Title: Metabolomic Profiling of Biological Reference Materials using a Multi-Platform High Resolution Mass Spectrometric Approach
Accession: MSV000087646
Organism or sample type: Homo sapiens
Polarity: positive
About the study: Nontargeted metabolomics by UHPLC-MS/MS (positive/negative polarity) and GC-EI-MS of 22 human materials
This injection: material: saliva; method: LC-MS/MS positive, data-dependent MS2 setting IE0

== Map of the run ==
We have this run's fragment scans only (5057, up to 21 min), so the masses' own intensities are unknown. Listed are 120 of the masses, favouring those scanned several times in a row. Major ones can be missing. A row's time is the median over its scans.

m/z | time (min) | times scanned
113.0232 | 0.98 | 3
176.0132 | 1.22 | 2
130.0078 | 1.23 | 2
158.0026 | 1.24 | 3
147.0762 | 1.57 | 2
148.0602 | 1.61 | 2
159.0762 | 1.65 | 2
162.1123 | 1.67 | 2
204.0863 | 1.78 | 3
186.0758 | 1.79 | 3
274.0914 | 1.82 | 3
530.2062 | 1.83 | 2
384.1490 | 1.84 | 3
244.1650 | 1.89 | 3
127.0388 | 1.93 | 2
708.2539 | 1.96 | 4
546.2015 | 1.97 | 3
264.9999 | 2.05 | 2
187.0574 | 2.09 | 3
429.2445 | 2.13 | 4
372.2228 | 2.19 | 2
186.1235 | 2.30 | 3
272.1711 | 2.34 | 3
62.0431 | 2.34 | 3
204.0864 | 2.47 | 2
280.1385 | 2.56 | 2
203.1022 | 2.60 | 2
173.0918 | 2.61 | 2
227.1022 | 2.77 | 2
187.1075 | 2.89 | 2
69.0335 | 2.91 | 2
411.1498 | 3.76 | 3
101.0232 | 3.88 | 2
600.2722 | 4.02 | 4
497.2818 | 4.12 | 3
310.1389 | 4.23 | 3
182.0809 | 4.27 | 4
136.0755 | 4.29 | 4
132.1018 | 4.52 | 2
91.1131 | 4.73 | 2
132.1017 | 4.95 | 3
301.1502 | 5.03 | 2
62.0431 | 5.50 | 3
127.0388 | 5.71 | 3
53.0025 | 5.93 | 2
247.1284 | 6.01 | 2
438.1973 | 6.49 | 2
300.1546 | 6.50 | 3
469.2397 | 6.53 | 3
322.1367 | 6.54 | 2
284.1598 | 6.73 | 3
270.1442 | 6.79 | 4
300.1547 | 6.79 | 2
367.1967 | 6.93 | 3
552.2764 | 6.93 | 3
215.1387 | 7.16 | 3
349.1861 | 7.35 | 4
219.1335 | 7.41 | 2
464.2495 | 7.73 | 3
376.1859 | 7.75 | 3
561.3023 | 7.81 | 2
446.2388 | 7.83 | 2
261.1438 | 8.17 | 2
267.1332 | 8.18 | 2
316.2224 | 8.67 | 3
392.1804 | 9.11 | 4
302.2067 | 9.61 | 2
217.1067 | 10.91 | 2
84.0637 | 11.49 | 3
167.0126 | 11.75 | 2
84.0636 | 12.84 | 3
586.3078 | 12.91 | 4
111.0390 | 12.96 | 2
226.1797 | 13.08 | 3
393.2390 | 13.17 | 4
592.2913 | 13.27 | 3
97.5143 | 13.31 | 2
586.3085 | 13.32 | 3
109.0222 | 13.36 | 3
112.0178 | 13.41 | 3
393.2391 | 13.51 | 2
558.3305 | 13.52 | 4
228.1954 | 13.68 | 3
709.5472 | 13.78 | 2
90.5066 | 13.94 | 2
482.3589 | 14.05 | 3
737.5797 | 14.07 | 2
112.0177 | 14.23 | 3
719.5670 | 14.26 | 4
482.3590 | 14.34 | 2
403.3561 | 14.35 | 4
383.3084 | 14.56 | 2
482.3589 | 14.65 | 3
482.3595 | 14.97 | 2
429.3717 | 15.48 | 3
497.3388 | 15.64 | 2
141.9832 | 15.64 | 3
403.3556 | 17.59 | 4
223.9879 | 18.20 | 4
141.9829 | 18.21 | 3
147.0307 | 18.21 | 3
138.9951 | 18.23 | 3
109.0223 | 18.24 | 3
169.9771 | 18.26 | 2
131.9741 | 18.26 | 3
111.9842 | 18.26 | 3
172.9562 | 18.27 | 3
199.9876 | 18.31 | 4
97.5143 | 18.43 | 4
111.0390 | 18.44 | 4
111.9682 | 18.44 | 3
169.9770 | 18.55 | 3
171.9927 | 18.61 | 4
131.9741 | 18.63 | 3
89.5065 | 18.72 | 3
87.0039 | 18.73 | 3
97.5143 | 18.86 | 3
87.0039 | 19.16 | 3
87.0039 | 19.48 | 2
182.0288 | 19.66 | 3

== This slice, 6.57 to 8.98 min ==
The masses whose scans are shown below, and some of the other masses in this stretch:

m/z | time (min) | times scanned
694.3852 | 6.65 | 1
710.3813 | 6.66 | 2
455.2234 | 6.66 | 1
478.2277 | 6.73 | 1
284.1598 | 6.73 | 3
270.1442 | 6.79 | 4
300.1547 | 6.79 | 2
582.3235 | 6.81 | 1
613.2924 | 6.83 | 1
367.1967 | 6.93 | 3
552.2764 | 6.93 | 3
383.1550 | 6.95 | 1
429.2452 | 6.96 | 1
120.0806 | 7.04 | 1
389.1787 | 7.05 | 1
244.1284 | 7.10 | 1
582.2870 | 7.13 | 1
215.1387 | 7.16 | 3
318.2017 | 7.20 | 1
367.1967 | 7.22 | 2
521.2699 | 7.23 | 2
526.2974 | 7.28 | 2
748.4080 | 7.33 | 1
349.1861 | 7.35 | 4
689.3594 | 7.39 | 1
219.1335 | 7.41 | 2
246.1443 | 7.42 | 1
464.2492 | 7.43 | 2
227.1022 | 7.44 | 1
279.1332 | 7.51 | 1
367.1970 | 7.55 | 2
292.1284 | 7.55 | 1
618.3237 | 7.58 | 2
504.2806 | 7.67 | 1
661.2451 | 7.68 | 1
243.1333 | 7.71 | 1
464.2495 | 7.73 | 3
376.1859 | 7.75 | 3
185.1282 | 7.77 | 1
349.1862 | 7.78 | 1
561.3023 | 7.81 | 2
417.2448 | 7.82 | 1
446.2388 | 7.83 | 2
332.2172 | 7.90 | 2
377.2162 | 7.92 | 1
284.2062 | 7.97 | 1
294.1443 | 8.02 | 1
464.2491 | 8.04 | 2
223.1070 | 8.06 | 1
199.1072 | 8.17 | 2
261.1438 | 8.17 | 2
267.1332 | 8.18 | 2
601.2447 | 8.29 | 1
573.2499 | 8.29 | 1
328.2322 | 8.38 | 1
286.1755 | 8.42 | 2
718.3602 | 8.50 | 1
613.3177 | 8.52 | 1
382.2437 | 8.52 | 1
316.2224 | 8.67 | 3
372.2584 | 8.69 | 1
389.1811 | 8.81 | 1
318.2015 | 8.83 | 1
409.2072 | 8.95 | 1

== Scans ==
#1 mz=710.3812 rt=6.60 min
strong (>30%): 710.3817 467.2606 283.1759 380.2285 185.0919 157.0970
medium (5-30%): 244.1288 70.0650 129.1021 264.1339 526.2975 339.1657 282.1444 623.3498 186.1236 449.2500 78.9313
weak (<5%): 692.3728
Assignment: C31H52N9O10+; most likely C31H51N9O10 as [M+H]+. No structure assigned. Confidence 0.85.
Peaks:
- 70.0650 C4H8N+
- 129.1021 C6H13N2O+
- 157.0970 C7H13N2O2+
- 185.0919 C8H13N2O3+
- 186.1236 C8H16N3O2+
- 244.1288 C10H18N3O4+
- 264.1339 C13H18N3O3+
- 282.1444 C13H20N3O4+
- 283.1759 C13H23N4O3+
- 526.2975 C23H40N7O7+ (loss of C8H12N2O3)
- 623.3498 C28H47N8O8+ (loss of C3H5NO2)
- 692.3728 C31H50N9O9+ (loss of H2O)
- 710.3817 precursor
Candidates for C31H51N9O10 [M+H]+, with the chance of each:
- NCCCCC(NC(=O)CNC(=O)C1CCCN1C(=O)C1CCCN1C(=O)C(N)CO)C(=O)N1CCCC1C(=O)NC(CCC(N)=O)C(=O)O (in silico), p=0.19
- not listed, p=0.81

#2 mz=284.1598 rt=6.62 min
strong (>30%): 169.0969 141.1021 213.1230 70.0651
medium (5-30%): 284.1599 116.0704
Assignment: [M+H]+ of C13H21N3O4; probably Ala-Pro-Pro, CC(N)C(=O)N1CCCC1C(=O)N1CCCC1C(=O)O or a near isomer. Confidence 0.77.
Peaks:
- 70.0651 C4H8N+
- 116.0704 C5H10NO2+ (loss of C8H12N2O2)
- 141.1021 C7H13N2O+ (loss of C6H9NO3)
- 169.0969 C8H13N2O2+ (loss of C5H9NO2)
- 213.1230 C10H17N2O3+ (loss of C3H5NO)
- 284.1599 precursor

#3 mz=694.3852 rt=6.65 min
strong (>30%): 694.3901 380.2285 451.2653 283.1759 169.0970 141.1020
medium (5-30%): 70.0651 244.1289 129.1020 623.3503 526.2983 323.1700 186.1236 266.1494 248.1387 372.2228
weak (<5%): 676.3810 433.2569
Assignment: Candidate ion formulas, none certain: C30H56N5O13+ 0.10. By mass alone: 169.0970 C8H13N2O2+, 141.1020 C7H13N2O+, 129.1020 C6H13N2O+, 70.0651 C4H8N+. Commonly read as 70.0651 (proline immonium), though other structures fit.

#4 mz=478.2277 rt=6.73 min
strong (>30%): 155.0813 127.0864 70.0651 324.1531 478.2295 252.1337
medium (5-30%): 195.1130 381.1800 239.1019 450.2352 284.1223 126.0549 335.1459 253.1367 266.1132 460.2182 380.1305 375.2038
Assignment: By mass alone: 155.0813 C7H11N2O2+, 127.0864 C6H11N2O+, 126.0549 C6H8NO2+, 70.0651 C4H8N+. Commonly read as 70.0651 (proline immonium), though other structures fit.

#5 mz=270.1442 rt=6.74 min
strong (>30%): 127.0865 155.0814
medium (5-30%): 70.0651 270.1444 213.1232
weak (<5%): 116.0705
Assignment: [M+H]+ of C12H19N3O4; probably Gly-Pro-Pro, NCC(=O)N1CCCC1C(=O)N1CCCC1C(=O)O or a near isomer. Confidence 0.75. Class: Polypeptides.
Peaks:
- 70.0651 C4H8N+
- 116.0705 C5H10NO2+ (loss of C7H10N2O2)
- 127.0865 C6H11N2O+ (loss of C6H9NO3)
- 155.0814 C7H11N2O2+ (loss of C5H9NO2)
- 213.1232 C10H17N2O3+ (loss of C2H3NO)
- 270.1444 precursor

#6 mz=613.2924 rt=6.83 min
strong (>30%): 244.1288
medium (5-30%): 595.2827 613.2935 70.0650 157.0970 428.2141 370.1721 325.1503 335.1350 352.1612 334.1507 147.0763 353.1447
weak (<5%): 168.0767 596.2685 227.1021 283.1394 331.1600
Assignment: Candidate ion formulas, none certain: C25H49N4O9S2+ 0.13. Mass differences fit H2O to 595.2827. By mass alone: 157.0970 C7H13N2O2+, 147.0763 C5H11N2O3+, 70.0650 C4H8N+.

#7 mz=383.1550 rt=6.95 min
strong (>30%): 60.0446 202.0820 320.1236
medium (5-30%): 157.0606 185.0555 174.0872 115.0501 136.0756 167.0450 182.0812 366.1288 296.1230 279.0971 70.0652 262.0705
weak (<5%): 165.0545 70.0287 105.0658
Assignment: Tentatively Ser-Asn-Tyr, NC(=O)CC(NC(=O)C(N)CO)C(=O)NC(Cc1ccc(O)cc1)C(=O)O or a related isomer (C16H22N4O7, [M+H]+). Confidence 0.63. Class: Polypeptides.
Peaks:
- 60.0446 C2H6NO+
- 70.0652 C4H8N+
- 115.0501 C4H7N2O2+
- 136.0756 C8H10NO+
- 157.0606 C6H9N2O3+
- 165.0545 C9H9O3+
- 167.0450 C7H7N2O3+
- 174.0872 C6H12N3O3+
- 182.0812 C9H12NO3+
- 185.0555 C7H9N2O4+ (loss of C9H14N2O3)
- 202.0820 C7H12N3O4+ (loss of C9H11NO3)
- 262.0705 C13H12NO5+ (loss of C3H11N3O2)
- 279.0971 C13H15N2O5+ (loss of C3H8N2O2)
- 296.1230 C13H18N3O5+ (loss of C3H5NO2)
- 320.1236 C15H18N3O5+ (loss of CH5NO2)
- 366.1288 C16H20N3O7+ (loss of NH3)

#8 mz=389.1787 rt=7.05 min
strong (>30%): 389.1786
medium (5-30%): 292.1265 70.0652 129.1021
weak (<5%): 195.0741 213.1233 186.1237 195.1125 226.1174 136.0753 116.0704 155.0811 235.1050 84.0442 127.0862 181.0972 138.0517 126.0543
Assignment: Tentatively NCC(=O)N1CCCC1C(=O)N1CCCC1C(=O)N1CCCC1C(=O)O or a related isomer (C17H26N4O5, [M+Na]+). Confidence 0.50. Class: Polypeptides.
Peaks:
- 70.0652 C4H8N+
- 84.0442 C4H6NO+
- 116.0704 C5H10NO2+
- 126.0543 C6H8NO2+
- 127.0862 C6H11N2O+
- 129.1021 C6H13N2O+
- 136.0753 C8H10NO+
- 155.0811 C7H11N2O2+
- 181.0972 C9H13N2O2+
- 186.1237 C8H16N3O2+
- 195.0741 C7H12N2NaO3+ (loss of C10H14N2O2)
- 195.1125 C10H15N2O2+ (loss of C7H11N2NaO3)
- 213.1233 C10H17N2O3+ (loss of C7H9N2NaO2)
- 235.1050 C10H16N2NaO3+ (loss of C7H10N2O2)
- 292.1265 C12H19N3NaO4+ (loss of C5H7NO)
- 389.1786 precursor

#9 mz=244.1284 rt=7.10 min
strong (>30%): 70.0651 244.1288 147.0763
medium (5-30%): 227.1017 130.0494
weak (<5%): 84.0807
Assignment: [M+H]+ of C10H17N3O4; probably Pro-Gln, NC(=O)CCC(NC(=O)C1CCCN1)C(=O)O or a near isomer. Confidence 0.87. Class: Carboxylic acids and derivatives.
Peaks:
- 70.0651 C4H8N+ (loss of C6H10N2O4)
- 84.0807 C5H10N+ (loss of C5H8N2O4)
- 130.0494 C5H8NO3+ (loss of C5H10N2O)
- 147.0763 C5H11N2O3+ (loss of C5H7NO)
- 227.1017 C10H15N2O4+ (loss of NH3)
- 244.1288 precursor
Candidates for C10H17N3O4 [M+H]+, with the chance of each:
- Pro-Gln, NC(=O)CCC(NC(=O)C1CCCN1)C(=O)O, p=0.42
- not listed, p=0.58

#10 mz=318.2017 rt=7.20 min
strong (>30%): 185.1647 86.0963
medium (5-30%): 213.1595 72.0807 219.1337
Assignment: Tentatively Ile-Ser-Val, CCC(C)C(N)C(=O)NC(CO)C(=O)NC(C(=O)O)C(C)C or a related isomer (C14H27N3O5, [M+H]+). Confidence 0.51. Class: Polypeptides.
Peaks:
- 72.0807 C4H10N+
- 86.0963 C5H12N+
- 185.1647 C10H21N2O+ (loss of C4H7NO4)
- 213.1595 C11H21N2O2+ (loss of C3H7NO3)
- 219.1337 C9H19N2O4+ (loss of C5H9NO)

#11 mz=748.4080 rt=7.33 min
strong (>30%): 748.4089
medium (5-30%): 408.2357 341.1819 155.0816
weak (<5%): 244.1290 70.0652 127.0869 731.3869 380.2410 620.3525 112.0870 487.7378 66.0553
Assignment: By mass alone: 155.0816 C7H11N2O2+, 127.0869 C6H11N2O+, 112.0870 C5H10N3+, 70.0652 C4H8N+. Commonly read as 70.0652 (proline immonium), though other structures fit.

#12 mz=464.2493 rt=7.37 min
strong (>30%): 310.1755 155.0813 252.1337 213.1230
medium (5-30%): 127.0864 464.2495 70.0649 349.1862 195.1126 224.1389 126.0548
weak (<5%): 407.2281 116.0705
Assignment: [M+H]+ of C22H33N5O6; probably NCC(=O)N1CCCC1C(=O)N1CCCC1C(=O)N1CCCC1C(=O)N1CCCC1C(=O)O or a near isomer. Confidence 0.75.
Peaks:
- 70.0649 C4H8N+
- 126.0548 C6H8NO2+
- 127.0864 C6H11N2O+
- 155.0813 C7H11N2O2+
- 195.1126 C10H15N2O2+
- 213.1230 C10H17N2O3+
- 224.1389 C11H18N3O2+
- 252.1337 C12H18N3O3+
- 310.1755 C15H24N3O4+ (loss of C7H10N2O2)
- 349.1862 C17H25N4O4+ (loss of C5H9NO2)
- 464.2495 precursor

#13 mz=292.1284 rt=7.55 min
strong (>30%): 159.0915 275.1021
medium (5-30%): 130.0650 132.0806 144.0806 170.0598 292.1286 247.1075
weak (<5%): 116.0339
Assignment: [M+H]+ of C14H17N3O4; probably Trp-Ser, NC(Cc1c[nH]c2ccccc12)C(=O)NC(CO)C(=O)O or a near isomer. Confidence 0.73. Class: Carboxylic acids and derivatives.
Peaks:
- 130.0650 C9H8N+ (loss of C5H10N2O4)
- 132.0806 C9H10N+ (loss of C5H8N2O4)
- 144.0806 C10H10N+ (loss of C4H8N2O4)
- 159.0915 C10H11N2+ (loss of C4H7NO4)
- 170.0598 C11H8NO+ (loss of C3H10N2O3)
- 247.1075 C13H15N2O3+ (loss of CH3NO)
- 275.1021 C14H15N2O4+ (loss of NH3)
- 292.1286 precursor

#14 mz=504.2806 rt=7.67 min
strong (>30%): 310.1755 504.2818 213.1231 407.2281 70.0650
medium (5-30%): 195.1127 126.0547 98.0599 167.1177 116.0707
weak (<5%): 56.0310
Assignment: [M+H]+ of C25H37N5O6; probably O=C(O)C1CCCN1C(=O)C1CCCN1C(=O)C1CCCN1C(=O)C1CCCN1C(=O)C1CCCN1 or a near isomer. Confidence 0.78.
Peaks:
- 70.0650 C4H8N+
- 98.0599 C5H8NO+
- 116.0707 C5H10NO2+
- 126.0547 C6H8NO2+
- 167.1177 C9H15N2O+
- 195.1127 C10H15N2O2+
- 213.1231 C10H17N2O3+
- 310.1755 C15H24N3O4+ (loss of C10H14N2O2)
- 407.2281 C20H31N4O5+ (loss of C5H7NO)
- 504.2818 precursor

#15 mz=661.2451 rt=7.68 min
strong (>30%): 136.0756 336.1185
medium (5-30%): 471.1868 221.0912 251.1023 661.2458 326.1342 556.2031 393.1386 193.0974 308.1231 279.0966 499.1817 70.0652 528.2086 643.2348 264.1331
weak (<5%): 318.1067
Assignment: By mass alone: 136.0756 C8H10NO+, 70.0652 C4H8N+. Commonly read as 136.0756 (tyrosine immonium), though other structures fit.

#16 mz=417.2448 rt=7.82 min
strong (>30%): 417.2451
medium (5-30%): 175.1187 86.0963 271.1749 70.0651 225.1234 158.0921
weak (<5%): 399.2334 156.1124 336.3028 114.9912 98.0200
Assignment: C17H33N6O6+; most likely C17H32N6O6 as [M+H]+. No structure assigned. Confidence 0.92.
Peaks:
- 70.0651 C4H8N+
- 86.0963 C5H12N+
- 156.1124 C7H14N3O+
- 158.0921 C6H12N3O2+
- 175.1187 C6H15N4O2+
- 225.1234 C11H17N2O3+ (loss of C6H16N4O3)
- 399.2334 C17H31N6O5+ (loss of H2O)
- 417.2451 precursor
Candidates for C17H32N6O6 [M+H]+, with the chance of each:
- glutamylleucylarginine, CC(C)CC(NC(=O)C(N)CCC(=O)O)C(=O)NC(CCCN=C(N)N)C(=O)O, p=0.09
- CC(C)CC(NC(=O)CCC(N)C(=O)O)C(=O)NC(CCCN=C(N)N)C(=O)O, p=0.06
- leucylglutamylarginine, CC(C)CC(N)C(=O)NC(CCC(=O)O)C(=O)NC(CCCN=C(N)N)C(=O)O, p=0.04
- not listed, p=0.81

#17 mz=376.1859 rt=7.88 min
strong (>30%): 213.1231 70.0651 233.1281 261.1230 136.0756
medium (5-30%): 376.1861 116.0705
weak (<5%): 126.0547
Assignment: [M+H]+ of C19H25N3O5; probably Tyr-Pro-Pro, NC(Cc1ccc(O)cc1)C(=O)N1CCCC1C(=O)N1CCCC1C(=O)O or a near isomer. Confidence 0.75.
Peaks:
- 70.0651 C4H8N+
- 116.0705 C5H10NO2+
- 136.0756 C8H10NO+
- 213.1231 C10H17N2O3+ (loss of C9H9NO2)
- 233.1281 C13H17N2O2+ (loss of C6H9NO3)
- 261.1230 C14H17N2O3+ (loss of C5H9NO2)
- 376.1861 precursor

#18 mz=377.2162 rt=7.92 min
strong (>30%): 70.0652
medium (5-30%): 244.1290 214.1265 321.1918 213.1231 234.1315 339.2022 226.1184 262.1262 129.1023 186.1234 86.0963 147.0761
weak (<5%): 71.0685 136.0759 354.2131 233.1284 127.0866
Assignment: By mass alone: 147.0761 C5H11N2O3+, 129.1023 C6H13N2O+, 86.0963 C5H12N+, 70.0652 C4H8N+. Commonly read as 70.0652 (proline immonium), though other structures fit.

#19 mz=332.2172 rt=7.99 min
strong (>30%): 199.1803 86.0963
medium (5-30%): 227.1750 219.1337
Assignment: C15H30N3O5+; most likely C15H29N3O5 as [M+H]+. No structure assigned. Confidence 0.96. Class: Polypeptides.
Peaks:
- 86.0963 C5H12N+
- 199.1803 C11H23N2O+ (loss of C4H7NO4)
- 219.1337 C9H19N2O4+ (loss of C6H11NO)
- 227.1750 C12H23N2O2+ (loss of C3H7NO3)
Candidates for C15H29N3O5 [M+H]+, with the chance of each:
- Ile-Ile-Ser, CCC(C)C(N)C(=O)NC(C(=O)NC(CO)C(=O)O)C(C)CC, p=0.09
- Ile-Leu-Ser, CCC(C)C(N)C(=O)NC(CC(C)C)C(=O)NC(CO)C(=O)O, p=0.08
- Leu-Ile-Ser, CCC(C)C(NC(=O)C(N)CC(C)C)C(=O)NC(CO)C(=O)O, p=0.07
- Leu-Leu-Ser, CC(C)CC(N)C(=O)NC(CC(C)C)C(=O)NC(CO)C(=O)O, p=0.05
- not listed, p=0.71

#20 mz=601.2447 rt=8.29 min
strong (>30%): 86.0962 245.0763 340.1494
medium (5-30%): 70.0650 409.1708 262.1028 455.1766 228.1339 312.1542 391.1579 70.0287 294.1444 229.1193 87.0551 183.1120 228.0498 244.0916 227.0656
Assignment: C24H37N6O12+; most likely C24H36N6O12 as [M+H]+. No structure assigned. Confidence 0.87.
Peaks:
- 70.0287 C3H4NO+
- 70.0650 C4H8N+
- 86.0962 C5H12N+
- 87.0551 C3H7N2O+
- 183.1120 C9H15N2O2+
- 227.0656 C9H11N2O5+
- 228.0498 C9H10NO6+
- 228.1339 C10H18N3O3+
- 229.1193 C11H13N6+
- 245.0763 C9H13N2O6+
- 262.1028 C9H16N3O6+
- 294.1444 C14H20N3O4+
- 312.1542 C14H22N3O5+
- 340.1494 C15H22N3O6+
- 455.1766 C19H27N4O9+ (loss of C5H10N2O3)
Candidates for C24H36N6O12 [M+H]+, with the chance of each:
- CC(C)CC(NC(=O)C(CC(=O)O)NC(=O)C1CCC(=O)N1)C(=O)NC(CC(N)=O)C(=O)NC(CCC(=O)O)C(=O)O (in silico), p=0.16
- not listed, p=0.84

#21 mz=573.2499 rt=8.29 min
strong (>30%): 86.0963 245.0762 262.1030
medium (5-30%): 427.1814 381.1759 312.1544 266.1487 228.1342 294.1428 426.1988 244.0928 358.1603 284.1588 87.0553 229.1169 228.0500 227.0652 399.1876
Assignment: C23H37N6O11+; most likely C23H36N6O11 as [M+H]+. No structure assigned. Confidence 0.81.
Peaks:
- 86.0963 C5H12N+
- 87.0553 C3H7N2O+
- 227.0652 C9H11N2O5+
- 228.0500 C9H10NO6+
- 228.1342 C10H18N3O3+
- 244.0928 C9H14N3O5+
- 245.0762 C9H13N2O6+
- 262.1030 C9H16N3O6+
- 266.1487 C13H20N3O3+
- 312.1544 C14H22N3O5+
- 358.1603 C15H24N3O7+
- 399.1876 C17H27N4O7+ (loss of C6H10N2O4)
- 426.1988 C18H28N5O7+ (loss of C5H9NO4)
- 427.1814 C18H27N4O8+ (loss of C5H10N2O3)

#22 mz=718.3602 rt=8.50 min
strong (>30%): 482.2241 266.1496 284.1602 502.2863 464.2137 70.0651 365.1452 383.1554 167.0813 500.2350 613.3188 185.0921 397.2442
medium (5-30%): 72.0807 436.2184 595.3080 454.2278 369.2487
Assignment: C30H52N7O13+; most likely C30H51N7O13 as [M+H]+. No structure assigned. Confidence 0.72.
Peaks:
- 70.0651 C4H8N+
- 72.0807 C4H10N+
- 167.0813 C8H11N2O2+
- 185.0921 C8H13N2O3+
- 266.1496 C13H20N3O3+
- 284.1602 C13H22N3O4+
- 365.1452 C16H21N4O6+
- 613.3188 C27H45N6O10+ (loss of C3H7NO3)

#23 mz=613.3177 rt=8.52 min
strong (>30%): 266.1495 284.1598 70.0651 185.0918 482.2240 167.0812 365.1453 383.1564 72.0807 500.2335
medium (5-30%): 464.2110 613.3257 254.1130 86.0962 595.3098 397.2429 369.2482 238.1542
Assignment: C27H45N6O10+; most likely C27H44N6O10 as [M+H]+. No structure assigned. Confidence 0.84.
Peaks:
- 70.0651 C4H8N+
- 72.0807 C4H10N+
- 86.0962 C5H12N+
- 167.0812 C8H11N2O2+
- 185.0918 C8H13N2O3+
- 238.1542 C12H20N3O2+
- 254.1130 C11H16N3O4+
- 266.1495 C13H20N3O3+
- 284.1598 C13H22N3O4+
- 365.1453 C16H21N4O6+
- 383.1564 C16H23N4O7+
- 464.2110 C18H32N4O10+•
- 482.2240 C21H32N5O8+ (loss of C6H13NO2)
- 500.2335 C21H34N5O9+ (loss of C6H11NO)
- 595.3098 C27H43N6O9+ (loss of H2O)
- 613.3257 precursor

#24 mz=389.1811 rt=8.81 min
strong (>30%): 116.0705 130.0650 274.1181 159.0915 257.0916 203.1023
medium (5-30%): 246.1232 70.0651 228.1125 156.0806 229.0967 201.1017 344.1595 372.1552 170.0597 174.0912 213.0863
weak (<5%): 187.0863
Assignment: [M+H]+ of C19H24N4O5; probably NC(Cc1c[nH]c2ccccc12)C(=O)NC(CO)C(=O)N1CCCC1C(=O)O or a near isomer. Confidence 0.76. Class: Carboxylic acids and derivatives.
Peaks:
- 70.0651 C4H8N+
- 116.0705 C5H10NO2+
- 130.0650 C9H8N+
- 156.0806 C11H10N+
- 159.0915 C10H11N2+
- 170.0597 C11H8NO+
- 174.0912 C11H12NO+
- 187.0863 C11H11N2O+
- 201.1017 C12H13N2O+ (loss of C7H12N2O4)
- 203.1023 C8H15N2O4+ (loss of C11H10N2O)
- 213.0863 C9H13N2O4+ (loss of C10H12N2O)
- 228.1125 C13H14N3O+ (loss of C6H11NO4)
- 229.0967 C13H13N2O2+ (loss of C6H12N2O3)
- 246.1232 C13H16N3O2+ (loss of C6H9NO3)
- 257.0916 C14H13N2O3+ (loss of C5H12N2O2)
- 274.1181 C14H16N3O3+ (loss of C5H9NO2)
- 344.1595 C18H22N3O4+ (loss of CH3NO)
- 372.1552 C19H22N3O5+ (loss of NH3)

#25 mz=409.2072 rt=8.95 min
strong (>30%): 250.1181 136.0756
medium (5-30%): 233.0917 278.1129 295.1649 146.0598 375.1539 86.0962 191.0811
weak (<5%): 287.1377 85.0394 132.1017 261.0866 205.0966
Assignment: C19H29N4O6+; most likely C19H28N4O6 as [M+H]+. No structure assigned. Confidence 0.98. Class: Polypeptides.
Peaks:
- 86.0962 C5H12N+
- 136.0756 C8H10NO+
- 146.0598 C9H8NO+
- 191.0811 C10H11N2O2+
- 233.0917 C12H13N2O3+ (loss of C7H16N2O3)
- 250.1181 C12H16N3O3+ (loss of C7H13NO3)
- 278.1129 C13H16N3O4+ (loss of C6H13NO2)
- 295.1649 C15H23N2O4+ (loss of C4H6N2O2)
Candidates for C19H28N4O6 [M+H]+, with the chance of each:
- Asn-Tyr-Leu, CC(C)CC(NC(=O)C(Cc1ccc(O)cc1)NC(=O)C(N)CC(N)=O)C(=O)O, p=0.07
- Asn-Tyr-Ile, CCC(C)C(NC(=O)C(Cc1ccc(O)cc1)NC(=O)C(N)CC(N)=O)C(=O)O, p=0.04
- not listed, p=0.89

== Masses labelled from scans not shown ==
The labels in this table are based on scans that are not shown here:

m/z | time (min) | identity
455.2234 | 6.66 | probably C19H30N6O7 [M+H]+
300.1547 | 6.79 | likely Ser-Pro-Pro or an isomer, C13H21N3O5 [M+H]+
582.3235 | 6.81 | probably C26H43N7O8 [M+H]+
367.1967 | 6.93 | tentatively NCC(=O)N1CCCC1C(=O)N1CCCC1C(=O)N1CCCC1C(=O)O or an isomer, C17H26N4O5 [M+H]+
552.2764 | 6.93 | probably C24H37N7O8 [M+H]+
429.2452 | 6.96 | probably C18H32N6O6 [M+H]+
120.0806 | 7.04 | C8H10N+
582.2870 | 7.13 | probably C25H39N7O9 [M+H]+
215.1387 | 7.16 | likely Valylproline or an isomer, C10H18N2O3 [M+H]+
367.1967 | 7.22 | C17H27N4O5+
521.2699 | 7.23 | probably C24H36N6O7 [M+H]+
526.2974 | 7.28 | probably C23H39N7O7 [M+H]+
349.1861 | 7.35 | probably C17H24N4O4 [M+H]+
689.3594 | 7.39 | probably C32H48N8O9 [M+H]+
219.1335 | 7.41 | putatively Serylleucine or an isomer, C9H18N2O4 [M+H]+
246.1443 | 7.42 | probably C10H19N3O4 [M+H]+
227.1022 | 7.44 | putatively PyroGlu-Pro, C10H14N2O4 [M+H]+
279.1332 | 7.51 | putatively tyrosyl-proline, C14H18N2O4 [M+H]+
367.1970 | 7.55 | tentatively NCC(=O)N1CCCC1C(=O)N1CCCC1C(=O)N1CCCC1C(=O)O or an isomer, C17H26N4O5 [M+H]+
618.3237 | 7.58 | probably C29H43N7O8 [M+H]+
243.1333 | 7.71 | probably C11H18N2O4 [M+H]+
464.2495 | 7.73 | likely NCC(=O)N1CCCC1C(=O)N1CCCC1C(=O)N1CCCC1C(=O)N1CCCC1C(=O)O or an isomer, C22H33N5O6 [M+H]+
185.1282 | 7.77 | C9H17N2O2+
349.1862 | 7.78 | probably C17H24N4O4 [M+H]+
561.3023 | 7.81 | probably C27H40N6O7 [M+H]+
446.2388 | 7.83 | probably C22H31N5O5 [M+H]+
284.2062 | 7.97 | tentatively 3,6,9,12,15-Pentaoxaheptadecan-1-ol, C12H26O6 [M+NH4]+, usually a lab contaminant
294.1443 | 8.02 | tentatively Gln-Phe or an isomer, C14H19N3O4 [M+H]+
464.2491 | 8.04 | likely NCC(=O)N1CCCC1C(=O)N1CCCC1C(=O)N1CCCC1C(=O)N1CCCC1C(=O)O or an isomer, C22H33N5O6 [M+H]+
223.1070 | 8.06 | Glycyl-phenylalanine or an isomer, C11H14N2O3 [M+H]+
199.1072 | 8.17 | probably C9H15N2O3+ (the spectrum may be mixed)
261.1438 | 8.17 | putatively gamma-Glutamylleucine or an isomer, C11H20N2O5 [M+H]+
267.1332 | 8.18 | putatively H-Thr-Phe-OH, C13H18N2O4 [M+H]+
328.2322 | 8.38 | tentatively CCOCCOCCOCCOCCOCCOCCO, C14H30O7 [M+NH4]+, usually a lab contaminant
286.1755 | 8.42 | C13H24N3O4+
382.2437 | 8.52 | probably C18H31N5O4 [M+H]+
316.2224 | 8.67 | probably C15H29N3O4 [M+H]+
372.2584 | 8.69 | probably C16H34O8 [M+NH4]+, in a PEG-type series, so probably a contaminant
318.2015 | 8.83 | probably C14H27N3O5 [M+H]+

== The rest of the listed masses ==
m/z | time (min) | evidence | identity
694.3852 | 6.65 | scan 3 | unassigned
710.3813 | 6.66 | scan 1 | probably C31H51N9O10 [M+H]+
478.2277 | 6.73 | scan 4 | unassigned
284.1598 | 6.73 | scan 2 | likely Ala-Pro-Pro or an isomer, C13H21N3O4 [M+H]+
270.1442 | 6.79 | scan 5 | likely Gly-Pro-Pro or an isomer, C12H19N3O4 [M+H]+
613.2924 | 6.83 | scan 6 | unassigned
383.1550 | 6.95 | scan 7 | tentatively Ser-Asn-Tyr or an isomer, C16H22N4O7 [M+H]+
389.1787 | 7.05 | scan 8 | tentatively NCC(=O)N1CCCC1C(=O)N1CCCC1C(=O)N1CCCC1C(=O)O or an isomer, C17H26N4O5 [M+Na]+
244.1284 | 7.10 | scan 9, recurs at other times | likely Pro-Gln or an isomer, C10H17N3O4 [M+H]+ (perhaps background, or a peak's tail)
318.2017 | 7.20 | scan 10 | tentatively Ile-Ser-Val or an isomer, C14H27N3O5 [M+H]+
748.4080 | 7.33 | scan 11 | unassigned
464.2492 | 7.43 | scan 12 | likely NCC(=O)N1CCCC1C(=O)N1CCCC1C(=O)N1CCCC1C(=O)N1CCCC1C(=O)O or an isomer, C22H33N5O6 [M+H]+
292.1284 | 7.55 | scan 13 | likely Trp-Ser or an isomer, C14H17N3O4 [M+H]+
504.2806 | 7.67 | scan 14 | likely O=C(O)C1CCCN1C(=O)C1CCCN1C(=O)C1CCCN1C(=O)C1CCCN1C(=O)C1CCCN1 or an isomer, C25H37N5O6 [M+H]+
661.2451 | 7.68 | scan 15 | unassigned
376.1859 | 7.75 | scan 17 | likely Tyr-Pro-Pro or an isomer, C19H25N3O5 [M+H]+
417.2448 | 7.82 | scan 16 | probably C17H32N6O6 [M+H]+
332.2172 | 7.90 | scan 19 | probably C15H29N3O5 [M+H]+
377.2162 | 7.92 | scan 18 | unassigned
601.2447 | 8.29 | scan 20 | probably C24H36N6O12 [M+H]+
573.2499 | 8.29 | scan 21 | probably C23H36N6O11 [M+H]+
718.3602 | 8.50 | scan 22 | probably C30H51N7O13 [M+H]+
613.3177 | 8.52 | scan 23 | probably C27H44N6O10 [M+H]+
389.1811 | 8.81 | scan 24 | likely NC(Cc1c[nH]c2ccccc12)C(=O)NC(CO)C(=O)N1CCCC1C(=O)O or an isomer, C19H24N4O5 [M+H]+
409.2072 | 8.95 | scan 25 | probably C19H28N4O6 [M+H]+